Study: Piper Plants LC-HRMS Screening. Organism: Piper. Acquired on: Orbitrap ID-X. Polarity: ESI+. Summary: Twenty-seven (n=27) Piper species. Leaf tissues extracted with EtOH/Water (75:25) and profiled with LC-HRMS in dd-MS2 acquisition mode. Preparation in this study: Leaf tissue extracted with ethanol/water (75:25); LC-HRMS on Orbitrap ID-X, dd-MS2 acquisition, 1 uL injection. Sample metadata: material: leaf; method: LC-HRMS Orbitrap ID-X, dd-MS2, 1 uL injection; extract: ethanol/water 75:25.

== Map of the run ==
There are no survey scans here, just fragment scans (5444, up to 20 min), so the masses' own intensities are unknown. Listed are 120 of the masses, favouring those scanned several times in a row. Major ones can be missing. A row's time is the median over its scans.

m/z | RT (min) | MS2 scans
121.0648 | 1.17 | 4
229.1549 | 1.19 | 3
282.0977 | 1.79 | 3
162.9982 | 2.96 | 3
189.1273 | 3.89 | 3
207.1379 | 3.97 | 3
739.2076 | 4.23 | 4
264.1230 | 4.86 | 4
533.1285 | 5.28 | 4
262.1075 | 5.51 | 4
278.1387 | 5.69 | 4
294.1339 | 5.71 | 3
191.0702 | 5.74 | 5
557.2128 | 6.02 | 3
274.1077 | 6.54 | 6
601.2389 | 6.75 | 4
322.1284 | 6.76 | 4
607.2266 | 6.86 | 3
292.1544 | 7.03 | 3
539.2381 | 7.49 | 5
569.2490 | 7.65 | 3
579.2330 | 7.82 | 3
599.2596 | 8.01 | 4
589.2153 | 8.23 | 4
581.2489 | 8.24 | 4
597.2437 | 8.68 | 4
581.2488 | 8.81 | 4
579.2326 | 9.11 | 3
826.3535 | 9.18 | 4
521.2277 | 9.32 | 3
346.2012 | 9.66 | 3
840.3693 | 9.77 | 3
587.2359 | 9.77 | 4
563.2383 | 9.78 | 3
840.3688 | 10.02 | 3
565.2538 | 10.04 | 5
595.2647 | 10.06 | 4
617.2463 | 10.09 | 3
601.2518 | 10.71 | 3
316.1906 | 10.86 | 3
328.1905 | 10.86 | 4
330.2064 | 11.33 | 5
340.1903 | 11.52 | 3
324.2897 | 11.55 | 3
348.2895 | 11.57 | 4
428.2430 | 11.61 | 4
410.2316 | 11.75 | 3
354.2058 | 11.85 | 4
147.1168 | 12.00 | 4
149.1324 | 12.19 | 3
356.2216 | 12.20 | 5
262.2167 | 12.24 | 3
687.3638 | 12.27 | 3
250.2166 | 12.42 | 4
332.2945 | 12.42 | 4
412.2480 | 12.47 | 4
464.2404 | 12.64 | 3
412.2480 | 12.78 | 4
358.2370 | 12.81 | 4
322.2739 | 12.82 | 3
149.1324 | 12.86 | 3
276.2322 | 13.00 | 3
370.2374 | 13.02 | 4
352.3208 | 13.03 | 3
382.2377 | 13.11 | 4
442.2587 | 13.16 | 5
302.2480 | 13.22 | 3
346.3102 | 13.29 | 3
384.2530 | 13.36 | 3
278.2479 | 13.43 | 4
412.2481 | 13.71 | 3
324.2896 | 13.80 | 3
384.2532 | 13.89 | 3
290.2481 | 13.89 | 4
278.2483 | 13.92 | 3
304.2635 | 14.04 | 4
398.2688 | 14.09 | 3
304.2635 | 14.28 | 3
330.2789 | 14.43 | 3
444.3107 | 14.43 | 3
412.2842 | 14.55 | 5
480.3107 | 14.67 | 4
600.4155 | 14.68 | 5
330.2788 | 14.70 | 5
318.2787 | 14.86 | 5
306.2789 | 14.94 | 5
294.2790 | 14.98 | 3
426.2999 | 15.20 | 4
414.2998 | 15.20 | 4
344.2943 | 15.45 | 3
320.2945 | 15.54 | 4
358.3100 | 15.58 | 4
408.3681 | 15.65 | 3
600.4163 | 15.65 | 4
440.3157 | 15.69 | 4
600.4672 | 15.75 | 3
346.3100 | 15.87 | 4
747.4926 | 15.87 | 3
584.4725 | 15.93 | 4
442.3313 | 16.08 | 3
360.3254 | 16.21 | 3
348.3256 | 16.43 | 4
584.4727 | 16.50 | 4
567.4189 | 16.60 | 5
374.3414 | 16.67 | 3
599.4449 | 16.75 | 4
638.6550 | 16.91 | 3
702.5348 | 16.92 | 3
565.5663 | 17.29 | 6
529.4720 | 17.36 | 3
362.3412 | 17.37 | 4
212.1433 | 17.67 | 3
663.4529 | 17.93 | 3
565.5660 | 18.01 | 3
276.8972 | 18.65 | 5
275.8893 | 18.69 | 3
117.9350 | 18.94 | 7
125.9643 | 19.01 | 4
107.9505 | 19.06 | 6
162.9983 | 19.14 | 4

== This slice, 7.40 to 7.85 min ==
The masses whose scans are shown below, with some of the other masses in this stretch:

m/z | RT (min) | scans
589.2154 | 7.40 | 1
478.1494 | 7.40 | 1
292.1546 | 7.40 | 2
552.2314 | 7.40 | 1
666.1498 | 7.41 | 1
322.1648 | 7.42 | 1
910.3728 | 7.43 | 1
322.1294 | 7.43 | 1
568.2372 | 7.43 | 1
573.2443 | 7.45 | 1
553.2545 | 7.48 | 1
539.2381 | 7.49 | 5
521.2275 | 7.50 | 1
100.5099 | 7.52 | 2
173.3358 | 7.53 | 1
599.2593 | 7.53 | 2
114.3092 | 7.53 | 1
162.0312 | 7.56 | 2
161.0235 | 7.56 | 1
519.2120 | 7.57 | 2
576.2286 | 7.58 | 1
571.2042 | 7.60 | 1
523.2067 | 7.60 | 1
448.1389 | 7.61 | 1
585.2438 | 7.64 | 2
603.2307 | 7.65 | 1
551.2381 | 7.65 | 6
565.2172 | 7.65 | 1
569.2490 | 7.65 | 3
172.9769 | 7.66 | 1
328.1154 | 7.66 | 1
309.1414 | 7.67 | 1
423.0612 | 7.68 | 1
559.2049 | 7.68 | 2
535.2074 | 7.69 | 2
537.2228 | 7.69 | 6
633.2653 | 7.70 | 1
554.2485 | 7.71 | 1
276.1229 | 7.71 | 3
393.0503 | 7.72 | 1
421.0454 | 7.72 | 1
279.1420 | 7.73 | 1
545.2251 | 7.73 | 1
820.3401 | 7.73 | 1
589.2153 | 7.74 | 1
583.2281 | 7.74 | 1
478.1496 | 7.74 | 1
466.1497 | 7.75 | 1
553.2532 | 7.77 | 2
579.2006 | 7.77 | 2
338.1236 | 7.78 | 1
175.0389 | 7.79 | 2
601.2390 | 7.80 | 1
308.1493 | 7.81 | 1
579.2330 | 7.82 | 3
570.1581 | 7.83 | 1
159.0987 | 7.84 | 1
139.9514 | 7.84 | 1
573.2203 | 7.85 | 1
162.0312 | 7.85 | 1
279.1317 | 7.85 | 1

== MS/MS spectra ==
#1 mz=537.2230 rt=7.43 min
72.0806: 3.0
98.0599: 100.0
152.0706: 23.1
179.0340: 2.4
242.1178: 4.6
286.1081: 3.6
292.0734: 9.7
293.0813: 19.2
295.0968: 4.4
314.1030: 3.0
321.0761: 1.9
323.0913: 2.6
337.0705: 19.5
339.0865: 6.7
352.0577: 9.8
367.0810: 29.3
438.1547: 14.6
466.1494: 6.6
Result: Tentative composition C29H33N2O8+.
Peak assignments: m/z 98.0599 C5H8NO+ | m/z 152.0706 C8H10NO2+ | m/z 242.1178 C15H16NO2+ | m/z 293.0813 C18H13O4+ | m/z 295.0968 C18H15O4+ | m/z 337.0705 C19H13O6+ | m/z 339.0865 C19H15O6+ | m/z 367.0810 C20H15O7+ | m/z 438.1547 C24H24NO7+ | m/z 466.1494 C25H24NO8+

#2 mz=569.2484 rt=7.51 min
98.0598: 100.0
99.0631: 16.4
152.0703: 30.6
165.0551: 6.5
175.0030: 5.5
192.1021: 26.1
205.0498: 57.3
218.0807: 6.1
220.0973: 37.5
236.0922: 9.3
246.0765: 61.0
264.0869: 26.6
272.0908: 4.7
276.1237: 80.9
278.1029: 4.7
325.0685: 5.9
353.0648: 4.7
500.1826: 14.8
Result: Fragments with one fitting formula: 152.0703 C8H10NO2+, 98.0598 C5H8NO+. Formula: undetermined. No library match.

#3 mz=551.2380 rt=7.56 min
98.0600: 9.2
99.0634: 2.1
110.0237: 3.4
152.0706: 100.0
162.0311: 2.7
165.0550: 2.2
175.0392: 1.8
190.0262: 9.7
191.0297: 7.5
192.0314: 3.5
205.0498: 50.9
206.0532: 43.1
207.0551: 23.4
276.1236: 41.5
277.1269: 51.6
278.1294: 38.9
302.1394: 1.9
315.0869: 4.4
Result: Tentative composition C30H35N2O8+. Another ion of the same compound would help confirm this.
Peak assignments: m/z 98.0600 C5H8NO+ | m/z 152.0706 C8H10NO2+ | m/z 191.0297 C5H7N2O6+ | m/z 205.0498 C11H9O4+ | m/z 207.0551 C13H7N2O+ | m/z 277.1269 C12H21O7+ | m/z 278.1294 C19H18O2+• | m/z 315.0869 C17H15O6+

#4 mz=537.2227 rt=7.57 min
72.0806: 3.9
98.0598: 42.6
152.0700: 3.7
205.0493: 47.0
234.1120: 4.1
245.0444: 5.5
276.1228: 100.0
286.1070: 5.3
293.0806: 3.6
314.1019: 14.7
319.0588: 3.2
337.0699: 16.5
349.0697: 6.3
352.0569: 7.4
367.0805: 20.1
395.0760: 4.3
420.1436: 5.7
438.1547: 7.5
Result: Ion C29H33N2O8+, likely [M+H]+ of C29H32N2O8; structure open. Likely class: Benzodioxoles.
Peak assignments: m/z 98.0598 C5H8NO+ | m/z 205.0493 C11H9O4+ | m/z 234.1120 C13H16NO3+ | m/z 245.0444 C13H9O5+ | m/z 276.1228 C15H18NO4+ | m/z 286.1070 C16H16NO4+ | m/z 314.1019 C17H16NO5+ | m/z 337.0699 C19H13O6+ | m/z 349.0697 C20H13O6+ | m/z 367.0805 C20H15O7+ | m/z 395.0760 C21H15O8+ | m/z 420.1436 C24H22NO6+ | m/z 438.1547 C24H24NO7+

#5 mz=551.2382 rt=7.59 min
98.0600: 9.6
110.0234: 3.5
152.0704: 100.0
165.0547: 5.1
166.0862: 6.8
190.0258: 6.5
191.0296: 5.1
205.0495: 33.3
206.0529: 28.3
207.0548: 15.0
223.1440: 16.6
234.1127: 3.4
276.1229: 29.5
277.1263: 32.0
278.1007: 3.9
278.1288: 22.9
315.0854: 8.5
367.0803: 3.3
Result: Fragments with one fitting formula: 166.0862 C9H12NO2+, 152.0704 C8H10NO2+, 98.0600 C5H8NO+. Formula: undetermined. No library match.

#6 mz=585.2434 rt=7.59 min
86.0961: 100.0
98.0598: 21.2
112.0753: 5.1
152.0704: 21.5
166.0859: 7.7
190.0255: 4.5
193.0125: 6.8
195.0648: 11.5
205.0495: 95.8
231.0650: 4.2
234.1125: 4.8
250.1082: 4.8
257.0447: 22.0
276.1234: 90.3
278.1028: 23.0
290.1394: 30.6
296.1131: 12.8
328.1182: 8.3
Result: Fragments with one fitting formula: 152.0704 C8H10NO2+, 112.0753 C6H10NO+, 98.0598 C5H8NO+, 86.0961 C5H12N+. Commonly read as 86.0961 (leucine or isoleucine immonium), though other structures fit. Formula: undetermined. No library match.

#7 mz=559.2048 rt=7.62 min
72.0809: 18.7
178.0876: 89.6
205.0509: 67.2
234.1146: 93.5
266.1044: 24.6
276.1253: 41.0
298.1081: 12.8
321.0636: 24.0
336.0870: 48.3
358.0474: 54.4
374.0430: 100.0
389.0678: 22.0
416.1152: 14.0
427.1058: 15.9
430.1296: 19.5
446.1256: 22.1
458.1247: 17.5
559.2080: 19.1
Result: Ion C29H32N2NaO8+, likely [M+Na]+ of C29H32N2O8; structure open. Likely class: Benzodioxoles. Another ion of the same compound would help confirm this.
Peak assignments: m/z 72.0809 C4H10N+ | m/z 234.1146 C16H14N2+• | m/z 266.1044 C16H14N2O2+• | m/z 276.1253 C18H16N2O+• | m/z 298.1081 C18H15N2NaO+• | m/z 321.0636 C19H10N2NaO2+ | m/z 336.0870 C19H14NO5+ | m/z 559.2080 C29H32N2NaO8+ precursor

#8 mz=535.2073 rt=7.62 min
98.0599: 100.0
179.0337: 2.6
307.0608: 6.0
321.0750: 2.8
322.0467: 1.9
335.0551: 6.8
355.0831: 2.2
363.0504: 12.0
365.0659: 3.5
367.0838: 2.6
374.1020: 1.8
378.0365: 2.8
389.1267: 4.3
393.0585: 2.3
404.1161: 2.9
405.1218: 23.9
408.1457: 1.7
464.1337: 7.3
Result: Tentative composition C29H31N2O8+.
Peak assignments: m/z 98.0599 C5H8NO+ | m/z 335.0551 C19H11O6+ | m/z 363.0504 C20H11O7+ | m/z 389.1267 C26H17N2O2+ | m/z 405.1218 C26H17N2O3+ | m/z 464.1337 C25H22NO8+

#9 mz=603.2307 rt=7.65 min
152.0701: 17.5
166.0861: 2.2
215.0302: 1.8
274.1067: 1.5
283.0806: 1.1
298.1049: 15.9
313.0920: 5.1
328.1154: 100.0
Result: Ion C31H36N2NaO9+, likely [M+Na]+ of C31H36N2O9; structure open.
Ranked candidates for C31H36N2O9 [M+Na]+: COc1cc2c(cc1C1C(C(=O)N3CCCC3)C(c3cc4c(c(OC)c3OC)OCO4)C1C(=O)N1CCCC1)OCO2: 14% | COc1cc2c(cc1C1C(C(=O)N3CCCC3)C(c3cc4c(cc3OC)OCO4)C1C(=O)N1CCC(OC)C1)OCO2: 5% | other: 81%
Peak assignments: m/z 152.0701 C8H10NO2+ | m/z 298.1049 C15H17NNaO4+ | m/z 313.0920 C14H17O8+ | m/z 328.1154 C16H19NNaO5+

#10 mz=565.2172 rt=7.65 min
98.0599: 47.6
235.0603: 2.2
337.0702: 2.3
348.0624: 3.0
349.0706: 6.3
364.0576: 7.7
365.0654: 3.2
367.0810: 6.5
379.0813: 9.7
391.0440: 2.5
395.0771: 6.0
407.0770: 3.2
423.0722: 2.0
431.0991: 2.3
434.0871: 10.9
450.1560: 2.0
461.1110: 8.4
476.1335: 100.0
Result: Tentative composition C30H33N2O9+. Another ion of the same compound would help confirm this.
Peak assignments: m/z 98.0599 C5H8NO+ | m/z 349.0706 C20H13O6+ | m/z 367.0810 C20H15O7+ | m/z 379.0813 C21H15O7+ | m/z 434.0871 C23H16NO8+ | m/z 476.1335 C26H22NO8+

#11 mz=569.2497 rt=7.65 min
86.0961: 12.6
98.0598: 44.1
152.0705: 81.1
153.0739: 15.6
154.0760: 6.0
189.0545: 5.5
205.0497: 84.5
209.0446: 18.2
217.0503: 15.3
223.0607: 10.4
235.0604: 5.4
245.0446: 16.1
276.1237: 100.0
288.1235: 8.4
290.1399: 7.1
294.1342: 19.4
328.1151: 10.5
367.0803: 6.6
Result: Fragments with one fitting formula: 152.0705 C8H10NO2+, 98.0598 C5H8NO+, 86.0961 C5H12N+. Formula: undetermined. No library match.

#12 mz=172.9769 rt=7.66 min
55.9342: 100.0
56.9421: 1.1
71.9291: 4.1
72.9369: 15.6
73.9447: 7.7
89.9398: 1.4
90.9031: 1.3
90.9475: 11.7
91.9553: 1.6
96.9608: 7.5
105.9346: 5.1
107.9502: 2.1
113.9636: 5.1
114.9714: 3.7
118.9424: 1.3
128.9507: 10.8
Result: Reads as inorganic or metal-containing ion.

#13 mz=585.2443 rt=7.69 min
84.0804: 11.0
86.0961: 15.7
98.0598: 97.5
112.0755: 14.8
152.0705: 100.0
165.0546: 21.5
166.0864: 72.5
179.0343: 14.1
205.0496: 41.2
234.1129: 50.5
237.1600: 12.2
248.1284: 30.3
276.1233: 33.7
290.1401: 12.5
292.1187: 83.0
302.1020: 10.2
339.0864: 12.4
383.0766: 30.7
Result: Fragments with one fitting formula: 166.0864 C9H12NO2+, 152.0705 C8H10NO2+, 112.0755 C6H10NO+, 98.0598 C5H8NO+, 86.0961 C5H12N+, 84.0804 C5H10N+. Commonly read as 86.0961 (leucine or isoleucine immonium), though other structures fit. Formula: undetermined. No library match.

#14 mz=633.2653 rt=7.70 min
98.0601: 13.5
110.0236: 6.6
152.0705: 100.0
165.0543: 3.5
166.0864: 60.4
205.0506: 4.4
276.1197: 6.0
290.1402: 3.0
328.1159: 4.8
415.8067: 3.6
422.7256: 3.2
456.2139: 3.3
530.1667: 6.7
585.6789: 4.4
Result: Fragments with one fitting formula: 166.0864 C9H12NO2+, 152.0705 C8H10NO2+, 110.0236 C5H4NO2+, 98.0601 C5H8NO+. Formula: undetermined. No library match.

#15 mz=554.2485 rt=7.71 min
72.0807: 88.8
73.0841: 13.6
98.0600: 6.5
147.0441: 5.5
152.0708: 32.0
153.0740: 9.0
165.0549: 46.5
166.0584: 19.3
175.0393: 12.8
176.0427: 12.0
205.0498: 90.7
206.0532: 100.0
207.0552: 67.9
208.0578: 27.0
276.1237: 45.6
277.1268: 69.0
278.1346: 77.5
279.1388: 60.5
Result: Comes out with scan 7, and the two masses fit one molecule, C29H32N2O8, as [M+Na]+ there and [M+NH4]+ here. Without that clue: Fragments with one fitting formula: 152.0708 C8H10NO2+, 98.0600 C5H8NO+, 72.0807 C4H10N+. Formula: undetermined. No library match.

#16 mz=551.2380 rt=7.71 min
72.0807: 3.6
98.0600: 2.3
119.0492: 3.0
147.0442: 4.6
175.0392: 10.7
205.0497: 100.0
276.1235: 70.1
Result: Ion C30H35N2O8+, likely [2M+H]+ of C15H17NO4; structure open. Likely class: Benzodioxoles. Another ion of the same compound would help confirm this.
Peak assignments: m/z 147.0442 C9H7O2+ | m/z 175.0392 C10H7O3+ | m/z 205.0497 C11H9O4+ | m/z 276.1235 C15H18NO4+

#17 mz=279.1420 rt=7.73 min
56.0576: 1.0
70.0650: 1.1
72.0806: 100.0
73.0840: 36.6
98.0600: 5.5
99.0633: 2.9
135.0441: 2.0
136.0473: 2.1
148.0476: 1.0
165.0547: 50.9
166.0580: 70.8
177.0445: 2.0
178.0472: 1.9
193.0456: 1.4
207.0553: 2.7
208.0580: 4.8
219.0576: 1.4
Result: Fragments with one fitting formula: 98.0600 C5H8NO+, 72.0806 C4H10N+. Formula: undetermined. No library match.

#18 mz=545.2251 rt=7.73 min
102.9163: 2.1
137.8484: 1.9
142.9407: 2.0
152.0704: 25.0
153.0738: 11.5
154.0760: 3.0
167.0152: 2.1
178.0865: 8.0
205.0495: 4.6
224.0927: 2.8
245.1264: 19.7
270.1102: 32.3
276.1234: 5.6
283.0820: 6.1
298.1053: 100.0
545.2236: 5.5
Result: Tentative composition C29H32F3N2O5+.
Ranked candidates for C29H31F3N2O5 [M+H]+: COCCN(CCc1ccc(C(F)(F)F)cc1)C(=O)C(C(=O)Nc1ccc(OC)c(OC)c1)c1ccccc1: 34% | other: 66%
Peak assignments: m/z 152.0704 C8H10NO2+ | m/z 245.1264 C12H16F3N2+ | m/z 270.1102 C14H15F3NO+ | m/z 298.1053 C15H15F3NO2+ | m/z 545.2236 C29H32F3N2O5+ precursor

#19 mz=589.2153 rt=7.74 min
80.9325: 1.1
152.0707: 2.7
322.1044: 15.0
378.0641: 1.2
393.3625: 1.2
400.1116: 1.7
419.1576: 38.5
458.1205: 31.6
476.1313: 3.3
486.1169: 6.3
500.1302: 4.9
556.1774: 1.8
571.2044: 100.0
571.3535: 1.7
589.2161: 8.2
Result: Formula C30H34N2O9 ([M+Na]+), rings plus double bonds: 15. No structure assigned.
Peak assignments: m/z 322.1044 C17H17NNaO4+ | m/z 419.1576 C22H24N2NaO5+ | m/z 458.1205 C24H21NNaO7+ | m/z 500.1302 C26H23NNaO8+ | m/z 571.2044 C30H32N2NaO8+ | m/z 589.2161 C30H34N2NaO9+ precursor

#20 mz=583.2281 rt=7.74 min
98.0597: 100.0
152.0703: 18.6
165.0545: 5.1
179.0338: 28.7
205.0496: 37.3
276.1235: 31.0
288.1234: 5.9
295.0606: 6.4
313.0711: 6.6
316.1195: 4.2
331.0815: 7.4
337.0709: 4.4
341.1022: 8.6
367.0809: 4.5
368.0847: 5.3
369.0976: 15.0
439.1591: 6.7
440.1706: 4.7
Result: Tentative composition C30H35N2O10+.
Peak assignments: m/z 98.0597 C5H8NO+ | m/z 152.0703 C8H10NO2+ | m/z 165.0545 C9H9O3+ | m/z 179.0338 C9H7O4+ | m/z 205.0496 C11H9O4+ | m/z 276.1235 C15H18NO4+ | m/z 288.1234 C16H18NO4+ | m/z 295.0606 C17H11O5+ | m/z 313.0711 C17H13O6+ | m/z 331.0815 C17H15O7+ | m/z 337.0709 C19H13O6+ | m/z 341.1022 C19H17O6+ | m/z 367.0809 C20H15O7+ | m/z 439.1591 C21H27O10+ | m/z 440.1706 C24H26NO7+

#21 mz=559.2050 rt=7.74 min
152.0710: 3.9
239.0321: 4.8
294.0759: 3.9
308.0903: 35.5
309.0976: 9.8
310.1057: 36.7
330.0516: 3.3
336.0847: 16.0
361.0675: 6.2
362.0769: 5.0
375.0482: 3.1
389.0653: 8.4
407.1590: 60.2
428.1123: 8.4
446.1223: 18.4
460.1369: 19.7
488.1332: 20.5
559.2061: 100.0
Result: Candidate ion formulas, none certain: C29H32N2NaO8+, score 0.11. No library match.

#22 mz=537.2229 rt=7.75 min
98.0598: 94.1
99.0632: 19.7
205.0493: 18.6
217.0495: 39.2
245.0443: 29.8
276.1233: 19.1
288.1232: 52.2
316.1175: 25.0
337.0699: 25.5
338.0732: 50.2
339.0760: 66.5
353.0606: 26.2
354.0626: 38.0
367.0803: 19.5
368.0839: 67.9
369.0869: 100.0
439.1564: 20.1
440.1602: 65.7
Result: Ion C29H33N2O8+, likely [M+H]+ of C29H32N2O8; structure open. Likely class: Benzodioxoles. This scan alone may not settle the call.
Peak assignments: m/z 98.0598 C5H8NO+ | m/z 205.0493 C11H9O4+ | m/z 217.0495 C12H9O4+ | m/z 245.0443 C13H9O5+ | m/z 276.1233 C15H18NO4+ | m/z 288.1232 C16H18NO4+ | m/z 316.1175 C17H18NO5+ | m/z 337.0699 C19H13O6+ | m/z 338.0732 C14H14N2O8+• | m/z 367.0803 C20H15O7+ | m/z 440.1602 C28H24O5+•

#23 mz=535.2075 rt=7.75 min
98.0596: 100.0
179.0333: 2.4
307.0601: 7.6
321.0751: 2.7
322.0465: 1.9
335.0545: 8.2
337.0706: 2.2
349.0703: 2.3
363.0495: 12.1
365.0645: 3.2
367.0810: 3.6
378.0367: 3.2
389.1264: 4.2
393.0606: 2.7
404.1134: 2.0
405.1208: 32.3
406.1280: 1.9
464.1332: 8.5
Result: Tentative composition C29H31N2O8+.
Peak assignments: m/z 98.0596 C5H8NO+ | m/z 307.0601 C18H11O5+ | m/z 335.0545 C19H11O6+ | m/z 363.0495 C20H11O7+ | m/z 389.1264 C26H17N2O2+ | m/z 405.1208 C23H19NO6+• | m/z 464.1332 C25H22NO8+

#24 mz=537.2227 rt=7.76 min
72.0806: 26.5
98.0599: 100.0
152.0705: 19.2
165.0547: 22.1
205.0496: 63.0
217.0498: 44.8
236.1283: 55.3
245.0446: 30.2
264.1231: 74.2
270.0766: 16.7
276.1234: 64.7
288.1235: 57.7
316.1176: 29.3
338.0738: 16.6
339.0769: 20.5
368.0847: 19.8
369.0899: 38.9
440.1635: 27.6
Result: Ion C29H33N2O8+, likely [M+H]+ of C29H32N2O8; structure open. This scan alone may not settle the call.
Peak assignments: m/z 72.0806 C4H10N+ | m/z 98.0599 C5H8NO+ | m/z 152.0705 C8H10NO2+ | m/z 165.0547 C9H9O3+ | m/z 205.0496 C11H9O4+ | m/z 217.0498 C12H9O4+ | m/z 236.1283 C13H18NO3+ | m/z 245.0446 C13H9O5+ | m/z 264.1231 C14H18NO4+ | m/z 270.0766 C15H12NO4+ | m/z 276.1234 C15H18NO4+ | m/z 288.1235 C16H18NO4+ | m/z 316.1176 C17H18NO5+ | m/z 338.0738 C14H14N2O8+•

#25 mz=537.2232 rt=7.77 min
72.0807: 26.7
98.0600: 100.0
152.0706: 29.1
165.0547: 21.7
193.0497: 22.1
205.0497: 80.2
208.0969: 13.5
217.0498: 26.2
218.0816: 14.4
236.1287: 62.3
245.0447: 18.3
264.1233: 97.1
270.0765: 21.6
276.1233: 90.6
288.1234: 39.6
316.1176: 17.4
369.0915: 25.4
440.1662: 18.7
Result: Ion C29H33N2O8+, likely [M+H]+ of C29H32N2O8; structure open. This scan alone may not settle the call.
Peak assignments: m/z 72.0807 C4H10N+ | m/z 98.0600 C5H8NO+ | m/z 152.0706 C8H10NO2+ | m/z 165.0547 C9H9O3+ | m/z 193.0497 C10H9O4+ | m/z 205.0497 C11H9O4+ | m/z 208.0969 C11H14NO3+ | m/z 217.0498 C12H9O4+ | m/z 218.0816 C12H12NO3+ | m/z 245.0447 C13H9O5+ | m/z 264.1233 C14H18NO4+ | m/z 270.0765 C15H12NO4+ | m/z 276.1233 C15H18NO4+ | m/z 288.1234 C16H18NO4+ | m/z 316.1176 C17H18NO5+

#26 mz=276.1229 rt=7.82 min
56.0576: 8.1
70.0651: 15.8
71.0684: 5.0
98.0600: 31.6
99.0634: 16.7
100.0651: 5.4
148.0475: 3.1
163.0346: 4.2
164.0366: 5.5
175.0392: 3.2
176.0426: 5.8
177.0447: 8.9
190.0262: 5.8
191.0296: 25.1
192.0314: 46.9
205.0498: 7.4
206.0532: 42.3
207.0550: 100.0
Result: Ion formula C15H18NO4+; adduct and structure open. This scan alone may not settle the call. Much of the strong signal is not assigned to this ion.

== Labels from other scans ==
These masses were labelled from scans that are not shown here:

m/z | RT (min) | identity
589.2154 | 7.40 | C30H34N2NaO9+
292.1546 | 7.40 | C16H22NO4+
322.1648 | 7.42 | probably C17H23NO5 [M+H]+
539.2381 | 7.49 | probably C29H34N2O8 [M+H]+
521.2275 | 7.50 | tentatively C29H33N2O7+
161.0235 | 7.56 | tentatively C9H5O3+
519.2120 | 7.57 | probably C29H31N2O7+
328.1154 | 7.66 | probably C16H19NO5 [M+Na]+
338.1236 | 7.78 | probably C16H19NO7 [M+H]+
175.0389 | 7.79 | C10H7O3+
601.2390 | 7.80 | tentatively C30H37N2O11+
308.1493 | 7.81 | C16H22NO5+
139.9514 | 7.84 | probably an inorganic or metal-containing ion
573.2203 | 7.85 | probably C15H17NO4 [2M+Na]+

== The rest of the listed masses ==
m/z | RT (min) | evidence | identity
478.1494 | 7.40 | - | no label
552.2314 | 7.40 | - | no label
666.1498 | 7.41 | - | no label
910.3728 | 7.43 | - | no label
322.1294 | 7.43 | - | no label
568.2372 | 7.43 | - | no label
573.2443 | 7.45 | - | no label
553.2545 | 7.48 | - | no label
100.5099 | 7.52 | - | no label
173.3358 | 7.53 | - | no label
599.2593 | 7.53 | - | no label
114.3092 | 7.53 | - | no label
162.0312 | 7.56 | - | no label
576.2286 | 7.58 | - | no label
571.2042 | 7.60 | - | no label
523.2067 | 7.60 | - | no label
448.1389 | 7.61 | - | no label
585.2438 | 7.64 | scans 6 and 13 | no label
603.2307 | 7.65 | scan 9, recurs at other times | probably C31H36N2O9 [M+Na]+ (perhaps background, or a peak's tail)
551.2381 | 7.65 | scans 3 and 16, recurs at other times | probably C15H17NO4 [2M+H]+ (perhaps background, or a peak's tail)
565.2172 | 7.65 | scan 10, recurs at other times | tentatively C30H33N2O9+ (perhaps background, or a peak's tail)
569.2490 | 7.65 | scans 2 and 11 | no label
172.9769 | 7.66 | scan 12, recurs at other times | probably an inorganic or metal-containing ion (perhaps background, or a peak's tail)
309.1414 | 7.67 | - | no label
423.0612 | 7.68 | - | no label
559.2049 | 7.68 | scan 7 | probably C29H32N2O8 [M+Na]+
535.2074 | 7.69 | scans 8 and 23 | tentatively C29H31N2O8+
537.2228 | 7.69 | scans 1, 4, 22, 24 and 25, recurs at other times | probably C29H32N2O8 [M+H]+ (perhaps background, or a peak's tail)
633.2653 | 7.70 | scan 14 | no label
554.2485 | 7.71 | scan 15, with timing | probably [M+NH4]+ of the molecule that gives 559.2049 (C29H32N2O8)
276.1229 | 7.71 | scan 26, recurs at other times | probably C15H18NO4+ (the spectrum may be mixed) (perhaps background, or a peak's tail)
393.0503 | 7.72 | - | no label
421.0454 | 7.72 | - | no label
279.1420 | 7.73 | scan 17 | no label
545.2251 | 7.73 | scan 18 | tentatively C29H32F3N2O5+
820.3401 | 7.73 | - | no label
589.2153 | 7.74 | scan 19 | probably C30H34N2O9 [M+Na]+
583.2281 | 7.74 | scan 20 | tentatively C30H35N2O10+
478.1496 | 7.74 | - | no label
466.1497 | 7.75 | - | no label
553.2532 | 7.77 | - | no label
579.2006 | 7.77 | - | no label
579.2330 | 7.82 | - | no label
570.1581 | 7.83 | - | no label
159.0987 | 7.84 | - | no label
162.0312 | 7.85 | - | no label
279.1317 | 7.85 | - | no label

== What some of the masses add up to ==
- At 7.68 min, 2 masses probably come from one molecule, C29H32N2O8: 559.2049 [M+Na]+ and 554.2485 [M+NH4]+.